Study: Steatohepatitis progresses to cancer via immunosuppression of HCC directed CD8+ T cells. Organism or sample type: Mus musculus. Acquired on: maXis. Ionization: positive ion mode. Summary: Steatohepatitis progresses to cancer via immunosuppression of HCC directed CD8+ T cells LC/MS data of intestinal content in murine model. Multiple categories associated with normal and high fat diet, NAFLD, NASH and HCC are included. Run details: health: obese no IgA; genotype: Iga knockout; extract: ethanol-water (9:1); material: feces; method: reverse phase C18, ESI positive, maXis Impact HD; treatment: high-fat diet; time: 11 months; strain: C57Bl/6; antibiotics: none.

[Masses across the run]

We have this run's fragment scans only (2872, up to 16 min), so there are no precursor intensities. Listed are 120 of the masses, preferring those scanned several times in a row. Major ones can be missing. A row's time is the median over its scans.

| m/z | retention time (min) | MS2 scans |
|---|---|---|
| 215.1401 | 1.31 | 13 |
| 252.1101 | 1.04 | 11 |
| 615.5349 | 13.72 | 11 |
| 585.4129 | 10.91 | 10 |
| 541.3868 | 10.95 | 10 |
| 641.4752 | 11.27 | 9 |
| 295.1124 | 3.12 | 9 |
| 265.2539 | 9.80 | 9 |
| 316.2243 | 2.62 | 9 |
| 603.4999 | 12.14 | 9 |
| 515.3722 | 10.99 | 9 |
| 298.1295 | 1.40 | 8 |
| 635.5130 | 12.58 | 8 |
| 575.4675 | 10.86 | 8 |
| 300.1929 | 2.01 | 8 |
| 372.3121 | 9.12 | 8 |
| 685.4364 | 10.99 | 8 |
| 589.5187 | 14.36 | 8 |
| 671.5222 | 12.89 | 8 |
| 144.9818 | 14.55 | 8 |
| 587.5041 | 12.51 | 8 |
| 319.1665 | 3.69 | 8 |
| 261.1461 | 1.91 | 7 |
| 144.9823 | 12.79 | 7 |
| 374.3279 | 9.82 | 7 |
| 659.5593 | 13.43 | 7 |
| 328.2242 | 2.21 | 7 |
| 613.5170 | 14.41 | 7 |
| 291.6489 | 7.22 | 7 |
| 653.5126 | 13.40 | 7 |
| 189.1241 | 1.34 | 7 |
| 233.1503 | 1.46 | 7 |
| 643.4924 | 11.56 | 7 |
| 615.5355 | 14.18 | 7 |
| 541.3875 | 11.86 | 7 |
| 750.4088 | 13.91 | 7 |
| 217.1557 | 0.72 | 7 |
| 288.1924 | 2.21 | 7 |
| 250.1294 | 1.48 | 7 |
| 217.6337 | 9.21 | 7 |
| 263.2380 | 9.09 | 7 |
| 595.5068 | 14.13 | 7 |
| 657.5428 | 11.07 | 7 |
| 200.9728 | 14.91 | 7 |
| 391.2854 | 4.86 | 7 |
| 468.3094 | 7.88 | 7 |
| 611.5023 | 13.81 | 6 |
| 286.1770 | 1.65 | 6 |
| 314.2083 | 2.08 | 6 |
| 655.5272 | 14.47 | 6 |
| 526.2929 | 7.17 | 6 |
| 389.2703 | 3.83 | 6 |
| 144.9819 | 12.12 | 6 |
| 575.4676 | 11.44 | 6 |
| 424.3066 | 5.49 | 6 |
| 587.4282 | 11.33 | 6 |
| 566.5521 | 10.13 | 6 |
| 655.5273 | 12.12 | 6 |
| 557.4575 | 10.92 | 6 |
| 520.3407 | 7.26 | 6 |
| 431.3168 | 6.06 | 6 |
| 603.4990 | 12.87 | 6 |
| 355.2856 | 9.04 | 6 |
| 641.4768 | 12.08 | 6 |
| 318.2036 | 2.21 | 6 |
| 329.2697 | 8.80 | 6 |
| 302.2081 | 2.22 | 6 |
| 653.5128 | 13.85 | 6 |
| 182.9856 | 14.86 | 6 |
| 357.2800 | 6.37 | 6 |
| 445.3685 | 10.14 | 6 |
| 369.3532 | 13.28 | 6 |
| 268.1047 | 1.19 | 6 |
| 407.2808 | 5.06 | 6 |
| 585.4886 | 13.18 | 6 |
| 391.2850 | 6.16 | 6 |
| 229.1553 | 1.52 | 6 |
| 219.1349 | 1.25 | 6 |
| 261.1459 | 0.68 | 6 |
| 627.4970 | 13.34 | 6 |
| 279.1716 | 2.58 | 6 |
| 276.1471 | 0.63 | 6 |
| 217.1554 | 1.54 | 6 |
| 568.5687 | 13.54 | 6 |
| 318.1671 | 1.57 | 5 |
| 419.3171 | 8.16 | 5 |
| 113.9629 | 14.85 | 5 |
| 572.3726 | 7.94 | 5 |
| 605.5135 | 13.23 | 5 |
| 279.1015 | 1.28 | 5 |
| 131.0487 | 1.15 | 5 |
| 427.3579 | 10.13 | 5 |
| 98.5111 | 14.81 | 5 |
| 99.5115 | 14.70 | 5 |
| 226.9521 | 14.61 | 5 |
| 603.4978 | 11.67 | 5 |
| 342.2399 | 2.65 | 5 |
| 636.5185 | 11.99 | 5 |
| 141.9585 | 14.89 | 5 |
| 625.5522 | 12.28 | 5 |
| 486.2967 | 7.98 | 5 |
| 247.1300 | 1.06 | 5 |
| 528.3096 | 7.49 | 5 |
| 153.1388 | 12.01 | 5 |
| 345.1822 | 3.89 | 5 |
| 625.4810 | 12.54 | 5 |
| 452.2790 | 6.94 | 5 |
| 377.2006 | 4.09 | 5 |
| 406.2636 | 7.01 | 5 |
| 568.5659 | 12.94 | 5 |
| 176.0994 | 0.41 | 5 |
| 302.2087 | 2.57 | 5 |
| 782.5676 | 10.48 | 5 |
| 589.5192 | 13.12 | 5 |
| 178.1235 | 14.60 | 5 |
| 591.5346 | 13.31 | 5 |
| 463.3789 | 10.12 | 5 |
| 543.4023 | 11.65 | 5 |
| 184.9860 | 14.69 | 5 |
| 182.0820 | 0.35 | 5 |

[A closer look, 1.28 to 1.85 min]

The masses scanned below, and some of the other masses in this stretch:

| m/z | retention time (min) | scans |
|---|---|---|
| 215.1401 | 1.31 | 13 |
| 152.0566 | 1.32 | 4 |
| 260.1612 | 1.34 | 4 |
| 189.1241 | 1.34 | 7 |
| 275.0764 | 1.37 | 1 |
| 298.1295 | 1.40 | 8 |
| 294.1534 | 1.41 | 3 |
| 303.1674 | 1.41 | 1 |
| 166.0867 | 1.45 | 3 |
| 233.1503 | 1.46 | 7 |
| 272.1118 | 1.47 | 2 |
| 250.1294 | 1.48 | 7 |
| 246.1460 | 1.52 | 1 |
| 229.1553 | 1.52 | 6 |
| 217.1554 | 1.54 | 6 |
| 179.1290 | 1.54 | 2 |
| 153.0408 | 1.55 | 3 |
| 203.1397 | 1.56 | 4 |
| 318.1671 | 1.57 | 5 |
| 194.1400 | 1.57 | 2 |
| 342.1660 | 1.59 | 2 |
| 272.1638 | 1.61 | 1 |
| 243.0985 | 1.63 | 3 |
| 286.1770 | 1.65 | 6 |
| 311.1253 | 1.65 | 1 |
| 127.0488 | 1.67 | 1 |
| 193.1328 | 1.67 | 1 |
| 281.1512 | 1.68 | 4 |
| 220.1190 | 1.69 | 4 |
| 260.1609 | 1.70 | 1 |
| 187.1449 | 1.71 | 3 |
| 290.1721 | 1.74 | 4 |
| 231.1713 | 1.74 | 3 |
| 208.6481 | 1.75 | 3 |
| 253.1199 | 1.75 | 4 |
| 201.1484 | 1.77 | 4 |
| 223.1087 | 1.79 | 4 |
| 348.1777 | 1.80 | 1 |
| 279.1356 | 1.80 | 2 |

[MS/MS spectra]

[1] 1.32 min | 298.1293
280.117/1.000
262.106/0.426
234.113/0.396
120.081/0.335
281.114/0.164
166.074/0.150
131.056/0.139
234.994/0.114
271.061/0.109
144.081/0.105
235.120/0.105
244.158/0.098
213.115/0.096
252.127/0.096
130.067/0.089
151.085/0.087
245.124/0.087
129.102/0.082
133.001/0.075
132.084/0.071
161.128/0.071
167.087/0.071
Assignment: Ion formula C14H20NO6+; adduct and structure open.
Peak assignments: 280.117 C14H18NO5+ (H2O lost); 235.120 C13H17NO3+•; 234.113 C13H16NO3+ (CH2O2 + H2O lost); 144.081 C10H10N+ (C4H10O6 lost); 120.081 C8H10N+ (C6H10O6 lost)

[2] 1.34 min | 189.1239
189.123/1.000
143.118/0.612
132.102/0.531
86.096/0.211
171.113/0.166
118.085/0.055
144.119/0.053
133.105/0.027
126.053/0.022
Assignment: Likely formula C8H16N2O3 ([M+H]+, ion C8H17N2O3+). Class: Carboxylic acids and derivatives.
Peak assignments: 189.123 C8H17N2O3+ precursor; 171.113 C8H15N2O2+ (H2O lost); 143.118 C7H15N2O+ (CH2O2 lost); 132.102 C6H14NO2+ (C2H3NO lost); 86.096 C5H12N+ (C3H5NO3 lost)
Possible structures for C8H16N2O3 [M+H]+ (probability): Gly-Ile, CCC(C)C(NC(=O)CN)C(=O)O: 0.17; something else: 0.83

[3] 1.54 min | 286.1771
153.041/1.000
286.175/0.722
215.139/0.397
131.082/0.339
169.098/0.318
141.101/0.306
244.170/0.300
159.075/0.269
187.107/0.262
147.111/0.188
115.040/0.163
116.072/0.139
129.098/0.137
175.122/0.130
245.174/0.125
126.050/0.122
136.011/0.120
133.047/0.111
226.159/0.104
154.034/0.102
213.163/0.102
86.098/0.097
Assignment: Ion formula C13H24N3O4+; adduct and structure open. This scan alone may not settle the call.

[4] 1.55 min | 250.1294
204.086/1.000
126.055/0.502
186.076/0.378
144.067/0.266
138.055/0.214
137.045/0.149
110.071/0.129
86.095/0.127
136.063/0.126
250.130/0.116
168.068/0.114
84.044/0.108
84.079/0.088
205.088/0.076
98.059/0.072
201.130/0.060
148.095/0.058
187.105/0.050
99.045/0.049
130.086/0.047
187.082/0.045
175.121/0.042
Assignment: [M+H]+ of C10H19NO6; best candidate, uncertain: CCOC1OC(CO)C(O)C(O)C1NC(C)=O. Class: Organooxygen compounds.
Peak assignments: 250.130 C10H20NO6+ precursor; 204.086 C8H14NO5+ (C2H6O lost); 186.076 C8H12NO4+; 138.055 C7H8NO2+; 137.045 C4H9O5+ (C6H11NO lost); 130.086 C6H12NO2+ (C4H8O4 lost); 126.055 C6H8NO2+; 99.045 C5H7O2+ (C5H13NO4 lost); 98.059 C5H8NO+ (C5H12O5 lost); 84.044 C4H6NO+ (C6H14O5 lost)
Possible structures for C10H19NO6 [M+H]+ (probability): CCOC1OC(CO)C(O)C(O)C1NC(C)=O: 0.59; something else: 0.41

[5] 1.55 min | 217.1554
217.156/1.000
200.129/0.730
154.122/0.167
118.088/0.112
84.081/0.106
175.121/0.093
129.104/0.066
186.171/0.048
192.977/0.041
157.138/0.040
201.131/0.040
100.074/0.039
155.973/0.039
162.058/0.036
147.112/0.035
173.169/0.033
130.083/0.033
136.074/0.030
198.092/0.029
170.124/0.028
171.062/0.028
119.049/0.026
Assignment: Likely formula C10H20N2O3 ([M+H]+, ion C10H21N2O3+). This scan alone may not settle the call.
Peak assignments: 217.156 C10H21N2O3+ precursor; 200.129 C10H18NO3+ (NH3 lost); 154.122 C9H16NO+ (CH5NO2 lost); 147.112 C6H15N2O2+ (C4H6O lost); 84.081 C5H10N+ (C5H11NO3 lost)
Possible structures for C10H20N2O3 [M+H]+ (probability): 2-(5-aminopentanoylamino)-3-methylbutanoic acid, CC(C)C(NC(=O)CCCCN)C(=O)O: 0.17; something else: 0.83

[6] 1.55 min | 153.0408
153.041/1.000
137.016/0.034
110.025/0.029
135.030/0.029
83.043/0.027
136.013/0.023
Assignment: Likely formula C5H4N4O2 ([M+H]+, ion C5H5N4O2+).

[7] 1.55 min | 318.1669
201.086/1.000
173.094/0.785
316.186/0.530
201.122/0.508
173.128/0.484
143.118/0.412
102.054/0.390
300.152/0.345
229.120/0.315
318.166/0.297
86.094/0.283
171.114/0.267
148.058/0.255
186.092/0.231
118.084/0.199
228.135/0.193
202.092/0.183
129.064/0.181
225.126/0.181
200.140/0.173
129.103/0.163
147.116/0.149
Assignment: Likely formula C13H23N3O6 ([M+H]+, ion C13H24N3O6+). This scan alone may not settle the call.
Peak assignments: 318.166 C13H24N3O6+ precursor; 229.120 C13H15N3O+•; 228.135 C10H18N3O3+ (C3H6O3 lost); 201.122 C9H17N2O3+ (C4H7NO3 lost); 201.086 C8H13N2O4+ (C5H11NO2 lost); 200.140 C9H18N3O2+ (C4H6O4 lost); 186.092 C12H12NO+; 173.128 C8H17N2O2+ (C5H7NO4 lost); 173.094 C10H11N3+•; 171.114 C8H15N2O2+ (C5H9NO4 lost); 143.118 C7H15N2O+ (C6H9NO5 lost); 129.103 C6H13N2O+ (C7H11NO5 lost)

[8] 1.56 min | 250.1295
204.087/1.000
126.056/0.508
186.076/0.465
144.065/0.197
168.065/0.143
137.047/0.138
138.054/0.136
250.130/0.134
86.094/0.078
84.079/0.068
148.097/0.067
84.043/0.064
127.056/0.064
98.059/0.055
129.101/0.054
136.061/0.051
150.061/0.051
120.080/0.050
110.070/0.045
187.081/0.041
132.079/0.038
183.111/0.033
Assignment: [M+H]+ of C10H19NO6; best candidate, uncertain: CCOC1OC(CO)C(O)C(O)C1NC(C)=O. Class: Organooxygen compounds.
Peak assignments: 250.130 C10H20NO6+ precursor; 204.087 C8H14NO5+ (C2H6O lost); 186.076 C8H12NO4+; 168.065 C8H10NO3+; 148.097 C6H14NO3+ (C4H6O3 lost); 144.065 C6H10NO3+ (C4H10O3 lost); 138.054 C7H8NO2+; 137.047 C7H7NO2+•; 136.061 C4H10NO4+ (C6H10O2 lost); 120.080 C8H10N+; 98.059 C5H8NO+ (C5H12O5 lost)
Possible structures for C10H19NO6 [M+H]+ (probability): CCOC1OC(CO)C(O)C(O)C1NC(C)=O: 0.60; something else: 0.40

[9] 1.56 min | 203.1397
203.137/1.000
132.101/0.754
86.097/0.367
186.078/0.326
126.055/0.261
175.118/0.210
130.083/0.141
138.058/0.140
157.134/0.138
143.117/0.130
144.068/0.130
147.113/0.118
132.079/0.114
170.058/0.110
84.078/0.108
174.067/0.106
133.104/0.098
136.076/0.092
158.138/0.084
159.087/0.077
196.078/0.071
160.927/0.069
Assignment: Precursor loses CH2O2 to 157.134, C2H4O2 to 143.117. Small ions: 86.097 C5H12N+. Possible markers: 86.097 (leucine or isoleucine immonium). No confident formula. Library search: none.

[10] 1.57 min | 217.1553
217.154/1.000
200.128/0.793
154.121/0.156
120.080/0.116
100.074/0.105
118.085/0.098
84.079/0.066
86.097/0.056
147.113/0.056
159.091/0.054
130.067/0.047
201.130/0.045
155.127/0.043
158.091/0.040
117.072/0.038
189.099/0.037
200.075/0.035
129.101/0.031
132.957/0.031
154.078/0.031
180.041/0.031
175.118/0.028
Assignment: Likely formula C10H20N2O3 ([M+H]+, ion C10H21N2O3+). This scan alone may not settle the call.
Peak assignments: 217.154 C10H21N2O3+ precursor; 200.128 C10H18NO3+ (NH3 lost); 147.113 C6H15N2O2+ (C4H6O lost); 120.080 C8H10N+; 86.097 C5H12N+ (C5H9NO3 lost)
Possible structures for C10H20N2O3 [M+H]+ (probability): 2-(5-aminopentanoylamino)-3-methylbutanoic acid, CC(C)C(NC(=O)CCCCN)C(=O)O: 0.17; something else: 0.83

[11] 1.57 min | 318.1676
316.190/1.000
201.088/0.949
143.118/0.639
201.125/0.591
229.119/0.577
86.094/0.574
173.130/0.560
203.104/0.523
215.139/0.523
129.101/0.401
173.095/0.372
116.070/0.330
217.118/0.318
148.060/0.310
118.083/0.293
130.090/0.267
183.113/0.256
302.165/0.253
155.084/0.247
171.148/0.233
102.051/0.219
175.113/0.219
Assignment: Small ions: 116.070 C5H10NO2+. No confident formula. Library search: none.

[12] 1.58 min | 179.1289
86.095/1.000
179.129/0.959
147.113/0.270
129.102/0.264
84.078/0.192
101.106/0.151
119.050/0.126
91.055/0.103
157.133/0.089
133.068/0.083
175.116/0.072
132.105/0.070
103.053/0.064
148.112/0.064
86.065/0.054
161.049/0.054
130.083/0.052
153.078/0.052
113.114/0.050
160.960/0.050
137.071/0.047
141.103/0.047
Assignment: Small ions: 148.112 C10H14N+. No confident formula. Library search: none.

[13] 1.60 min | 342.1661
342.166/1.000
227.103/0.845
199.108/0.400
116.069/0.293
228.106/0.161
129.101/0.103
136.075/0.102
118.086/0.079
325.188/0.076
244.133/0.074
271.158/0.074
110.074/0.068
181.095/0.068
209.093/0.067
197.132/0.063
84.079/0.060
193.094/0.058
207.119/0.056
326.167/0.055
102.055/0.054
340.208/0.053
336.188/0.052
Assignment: Ion formula probably C15H24N3O6+. This scan alone may not settle the call.
Peak assignments: 342.166 C15H24N3O6+ precursor; 227.103 C10H15N2O4+ (C5H9NO2 lost); 209.093 C10H13N2O3+ (C5H11NO3 lost); 199.108 C9H15N2O3+ (C6H9NO3 lost); 118.086 C5H12NO2+; 102.055 C4H8NO2+

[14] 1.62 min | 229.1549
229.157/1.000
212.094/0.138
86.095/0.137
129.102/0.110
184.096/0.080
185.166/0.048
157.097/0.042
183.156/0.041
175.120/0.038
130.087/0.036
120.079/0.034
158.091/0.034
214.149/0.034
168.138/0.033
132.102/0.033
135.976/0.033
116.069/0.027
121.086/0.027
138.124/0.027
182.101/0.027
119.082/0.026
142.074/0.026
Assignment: Precursor loses C2H7N to 184.096. Small ions: 157.097 C7H13N2O2+, 130.087 C6H12NO2+, 121.086 C5H13O3+. No confident formula. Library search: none.

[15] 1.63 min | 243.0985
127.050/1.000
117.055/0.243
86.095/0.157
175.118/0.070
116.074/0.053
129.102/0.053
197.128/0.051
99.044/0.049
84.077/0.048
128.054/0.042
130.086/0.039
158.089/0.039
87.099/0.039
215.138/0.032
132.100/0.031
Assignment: Likely formula C10H14N2O5 ([M+H]+, ion C10H15N2O5+). This scan alone may not settle the call.
Peak assignments: 129.102 C6H13N2O+ (C4H2O4 lost); 127.050 C5H7N2O2+ (C5H8O3 lost); 117.055 C5H9O3+ (C5H6N2O2 lost); 99.044 C5H7O2+ (C5H8N2O3 lost)

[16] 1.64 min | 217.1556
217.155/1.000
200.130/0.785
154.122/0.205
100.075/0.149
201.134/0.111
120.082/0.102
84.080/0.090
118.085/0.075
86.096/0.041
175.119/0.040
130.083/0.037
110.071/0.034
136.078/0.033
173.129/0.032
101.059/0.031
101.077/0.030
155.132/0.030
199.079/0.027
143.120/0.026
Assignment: Ion formula C10H21N2O3+; adduct and structure open. This scan alone may not settle the call.

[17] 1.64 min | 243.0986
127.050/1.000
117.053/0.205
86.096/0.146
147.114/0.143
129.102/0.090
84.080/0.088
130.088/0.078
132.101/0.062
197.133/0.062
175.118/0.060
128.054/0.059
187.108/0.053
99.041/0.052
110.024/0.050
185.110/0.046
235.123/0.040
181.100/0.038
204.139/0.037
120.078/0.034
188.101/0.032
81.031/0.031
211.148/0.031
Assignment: Likely formula C10H14N2O5 ([M+H]+, ion C10H15N2O5+). This scan alone may not settle the call.
Peak assignments: 187.108 C8H15N2O3+ (C2O2 lost); 129.102 C6H13N2O+ (C4H2O4 lost); 127.050 C5H7N2O2+ (C5H8O3 lost); 110.024 C5H4NO2+ (C5H11NO3 lost); 86.096 C5H12N+ (C5H3NO5 lost); 84.080 C5H10N+ (C5H5NO5 lost)

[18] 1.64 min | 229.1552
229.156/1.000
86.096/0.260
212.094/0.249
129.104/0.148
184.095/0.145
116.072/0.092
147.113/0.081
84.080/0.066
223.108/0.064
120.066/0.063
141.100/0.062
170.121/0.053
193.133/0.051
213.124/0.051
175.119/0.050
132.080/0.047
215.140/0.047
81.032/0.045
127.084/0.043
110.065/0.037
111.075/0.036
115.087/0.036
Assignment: Ion formula probably C11H21N2O3+. Possibly formed in the source.

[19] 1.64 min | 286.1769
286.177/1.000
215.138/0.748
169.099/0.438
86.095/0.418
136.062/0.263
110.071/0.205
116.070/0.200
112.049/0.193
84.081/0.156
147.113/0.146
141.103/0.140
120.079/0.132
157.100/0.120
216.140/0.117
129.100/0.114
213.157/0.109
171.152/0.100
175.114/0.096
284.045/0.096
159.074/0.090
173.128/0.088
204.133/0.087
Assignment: Ion formula C13H24N3O4+; adduct and structure open. This scan alone may not settle the call.

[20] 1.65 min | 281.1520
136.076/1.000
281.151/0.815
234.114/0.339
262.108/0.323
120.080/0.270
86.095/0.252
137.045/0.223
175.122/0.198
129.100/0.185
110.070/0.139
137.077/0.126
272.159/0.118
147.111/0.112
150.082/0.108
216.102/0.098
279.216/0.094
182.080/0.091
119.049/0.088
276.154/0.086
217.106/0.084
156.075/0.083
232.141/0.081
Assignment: Likely formula C14H20N2O4 ([M+H]+, ion C14H21N2O4+). This scan alone may not settle the call.
Peak assignments: 281.151 C14H21N2O4+ precursor; 234.114 C13H16NO3+ (CH5NO lost); 216.102 C13H14NO2+; 175.122 C11H15N2+ (C3H6O4 lost); 136.076 C8H10NO+ (C6H11NO3 lost); 120.080 C8H10N+ (C6H11NO4 lost); 119.049 C8H7O+ (C6H14N2O3 lost)
Possible structures for C14H20N2O4 [M+H]+ (probability): Tyrosyl-Valine, CC(C)C(NC(=O)C(N)Cc1ccc(O)cc1)C(=O)O: 0.15; CCCC(NC(=O)C(N)Cc1ccc(O)cc1)C(=O)O (in silico): 0.04; CCCC(N)C(=O)NC(Cc1ccc(O)cc1)C(=O)O: 0.04; something else: 0.77

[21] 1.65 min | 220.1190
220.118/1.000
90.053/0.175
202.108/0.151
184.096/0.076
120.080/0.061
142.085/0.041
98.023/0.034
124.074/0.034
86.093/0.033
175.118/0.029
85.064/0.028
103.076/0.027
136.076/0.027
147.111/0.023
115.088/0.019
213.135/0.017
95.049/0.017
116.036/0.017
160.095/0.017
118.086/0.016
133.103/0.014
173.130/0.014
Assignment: Likely formula C9H17NO5 ([M+H]+, ion C9H18NO5+). This scan alone may not settle the call.
Peak assignments: 220.118 C9H18NO5+ precursor; 202.108 C9H16NO4+ (H2O lost); 184.096 C9H14NO3+ (2 H2O lost); 136.076 C8H10NO+; 120.080 C8H10N+; 118.086 C5H12NO2+ (C4H6O3 lost); 103.076 C5H11O2+ (C4H7NO3 lost); 98.023 C4H4NO2+; 95.049 C6H7O+; 85.064 C5H9O+ (C4H9NO4 lost)
Possible structures for C9H17NO5 [M+H]+ (probability): pantothenic acid, CC(C)(CO)C(O)C(=O)NCCC(=O)O: 0.32; 2-[(2,4-dihydroxy-3,3-dimethylbutanoyl)amino]propanoic acid, CC(NC(=O)C(O)C(C)(C)CO)C(=O)O: 0.03; something else: 0.65

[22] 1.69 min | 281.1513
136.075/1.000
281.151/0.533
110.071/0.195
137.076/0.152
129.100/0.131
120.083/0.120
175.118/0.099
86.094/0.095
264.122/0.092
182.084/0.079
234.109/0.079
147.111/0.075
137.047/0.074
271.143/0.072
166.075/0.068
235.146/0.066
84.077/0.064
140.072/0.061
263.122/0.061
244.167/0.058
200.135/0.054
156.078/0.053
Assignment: [M+H]+ of C14H20N2O4; a weak lead is Tyrosyl-Valine, CC(C)C(NC(=O)C(N)Cc1ccc(O)cc1)C(=O)O or something close to it. This scan alone may not settle the call.
Peak assignments: 281.151 C14H21N2O4+ precursor; 264.122 C14H18NO4+ (NH3 lost); 136.075 C8H10NO+ (C6H11NO3 lost)
Possible structures for C14H20N2O4 [M+H]+ (probability): Tyrosyl-Valine, CC(C)C(NC(=O)C(N)Cc1ccc(O)cc1)C(=O)O: 0.20; CCCC(NC(=O)C(N)Cc1ccc(O)cc1)C(=O)O (in silico): 0.05; CCCC(N)C(=O)NC(Cc1ccc(O)cc1)C(=O)O: 0.03; something else: 0.72

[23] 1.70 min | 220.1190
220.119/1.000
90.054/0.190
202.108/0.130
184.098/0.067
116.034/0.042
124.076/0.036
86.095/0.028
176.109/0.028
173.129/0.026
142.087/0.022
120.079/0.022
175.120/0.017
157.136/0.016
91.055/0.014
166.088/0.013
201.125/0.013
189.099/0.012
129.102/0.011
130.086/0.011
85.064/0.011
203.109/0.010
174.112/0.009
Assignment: Ion formula C9H18NO5+; adduct and structure open. This scan alone may not settle the call.

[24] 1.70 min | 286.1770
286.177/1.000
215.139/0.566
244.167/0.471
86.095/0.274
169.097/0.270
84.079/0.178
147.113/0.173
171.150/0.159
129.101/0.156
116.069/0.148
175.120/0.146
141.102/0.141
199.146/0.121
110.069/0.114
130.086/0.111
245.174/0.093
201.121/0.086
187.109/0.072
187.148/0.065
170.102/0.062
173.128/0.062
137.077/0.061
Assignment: Likely formula C13H23N3O4 ([M+H]+, ion C13H24N3O4+).

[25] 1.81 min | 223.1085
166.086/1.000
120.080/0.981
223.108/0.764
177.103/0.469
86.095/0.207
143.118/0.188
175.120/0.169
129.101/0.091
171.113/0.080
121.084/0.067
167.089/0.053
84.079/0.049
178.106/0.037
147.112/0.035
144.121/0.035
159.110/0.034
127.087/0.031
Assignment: [M+H]+ of C11H14N2O3: Glycyl-phenylalanine, NCC(=O)NC(Cc1ccccc1)C(=O)O, or an isomer much like it. Class: Carboxylic acids and derivatives.
Peak assignments: 223.108 C11H15N2O3+ precursor; 177.103 C10H13N2O+ (CH2O2 lost); 166.086 C9H12NO2+ (C2H3NO lost); 120.080 C8H10N+ (C3H5NO3 lost)

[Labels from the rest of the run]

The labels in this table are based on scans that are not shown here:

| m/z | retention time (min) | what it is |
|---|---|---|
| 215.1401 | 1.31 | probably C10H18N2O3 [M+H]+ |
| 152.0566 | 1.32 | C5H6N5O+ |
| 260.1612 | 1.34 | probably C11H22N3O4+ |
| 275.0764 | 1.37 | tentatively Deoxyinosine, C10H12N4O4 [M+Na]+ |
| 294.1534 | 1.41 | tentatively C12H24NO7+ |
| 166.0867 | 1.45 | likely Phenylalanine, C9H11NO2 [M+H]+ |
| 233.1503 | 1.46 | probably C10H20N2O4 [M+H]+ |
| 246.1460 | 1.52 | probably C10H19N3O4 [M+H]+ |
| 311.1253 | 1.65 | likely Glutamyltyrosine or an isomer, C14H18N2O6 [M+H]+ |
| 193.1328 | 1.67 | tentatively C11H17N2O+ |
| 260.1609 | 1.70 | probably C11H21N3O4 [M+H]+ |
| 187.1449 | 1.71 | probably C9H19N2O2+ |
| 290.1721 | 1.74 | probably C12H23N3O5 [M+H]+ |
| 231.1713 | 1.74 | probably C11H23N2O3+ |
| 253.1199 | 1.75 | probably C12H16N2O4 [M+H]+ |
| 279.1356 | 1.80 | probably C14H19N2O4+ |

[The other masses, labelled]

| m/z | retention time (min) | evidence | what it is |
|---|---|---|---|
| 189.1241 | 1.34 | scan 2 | probably C8H16N2O3 [M+H]+ |
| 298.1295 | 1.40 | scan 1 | C14H20NO6+ |
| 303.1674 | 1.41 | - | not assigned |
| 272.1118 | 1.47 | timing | probably [M+Na]+ of the molecule that gives 250.1294 (tentatively CCOC1OC(CO)C(O)C(O)C1NC(C)=O) |
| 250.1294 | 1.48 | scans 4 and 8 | tentatively CCOC1OC(CO)C(O)C(O)C1NC(C)=O, C10H19NO6 [M+H]+ |
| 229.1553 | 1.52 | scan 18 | tentatively C11H21N2O3+ |
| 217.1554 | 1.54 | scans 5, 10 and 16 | probably C10H20N2O3 [M+H]+ |
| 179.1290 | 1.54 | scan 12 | not assigned |
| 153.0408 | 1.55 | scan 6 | probably C5H4N4O2 [M+H]+ |
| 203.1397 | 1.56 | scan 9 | not assigned |
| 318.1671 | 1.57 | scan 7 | probably C13H23N3O6 [M+H]+ |
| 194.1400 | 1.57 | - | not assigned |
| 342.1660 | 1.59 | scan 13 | tentatively C15H24N3O6+ |
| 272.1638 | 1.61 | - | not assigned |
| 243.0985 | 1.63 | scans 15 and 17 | probably C10H14N2O5 [M+H]+ |
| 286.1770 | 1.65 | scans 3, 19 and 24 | probably C13H23N3O4 [M+H]+ |
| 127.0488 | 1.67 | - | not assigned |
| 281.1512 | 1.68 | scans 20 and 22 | tentatively Tyrosyl-Valine or an isomer, C14H20N2O4 [M+H]+ |
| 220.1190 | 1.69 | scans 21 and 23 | probably C9H17NO5 [M+H]+ |
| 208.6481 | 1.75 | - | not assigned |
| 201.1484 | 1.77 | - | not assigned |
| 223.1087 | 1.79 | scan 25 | Glycyl-phenylalanine or an isomer, C11H14N2O3 [M+H]+ |
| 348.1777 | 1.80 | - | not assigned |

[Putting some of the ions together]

- At 1.48 min, 2 masses probably come from one molecule, tentatively CCOC1OC(CO)C(O)C(O)C1NC(C)=O (C10H19NO6): 250.1294 [M+H]+ and 272.1118 [M+Na]+.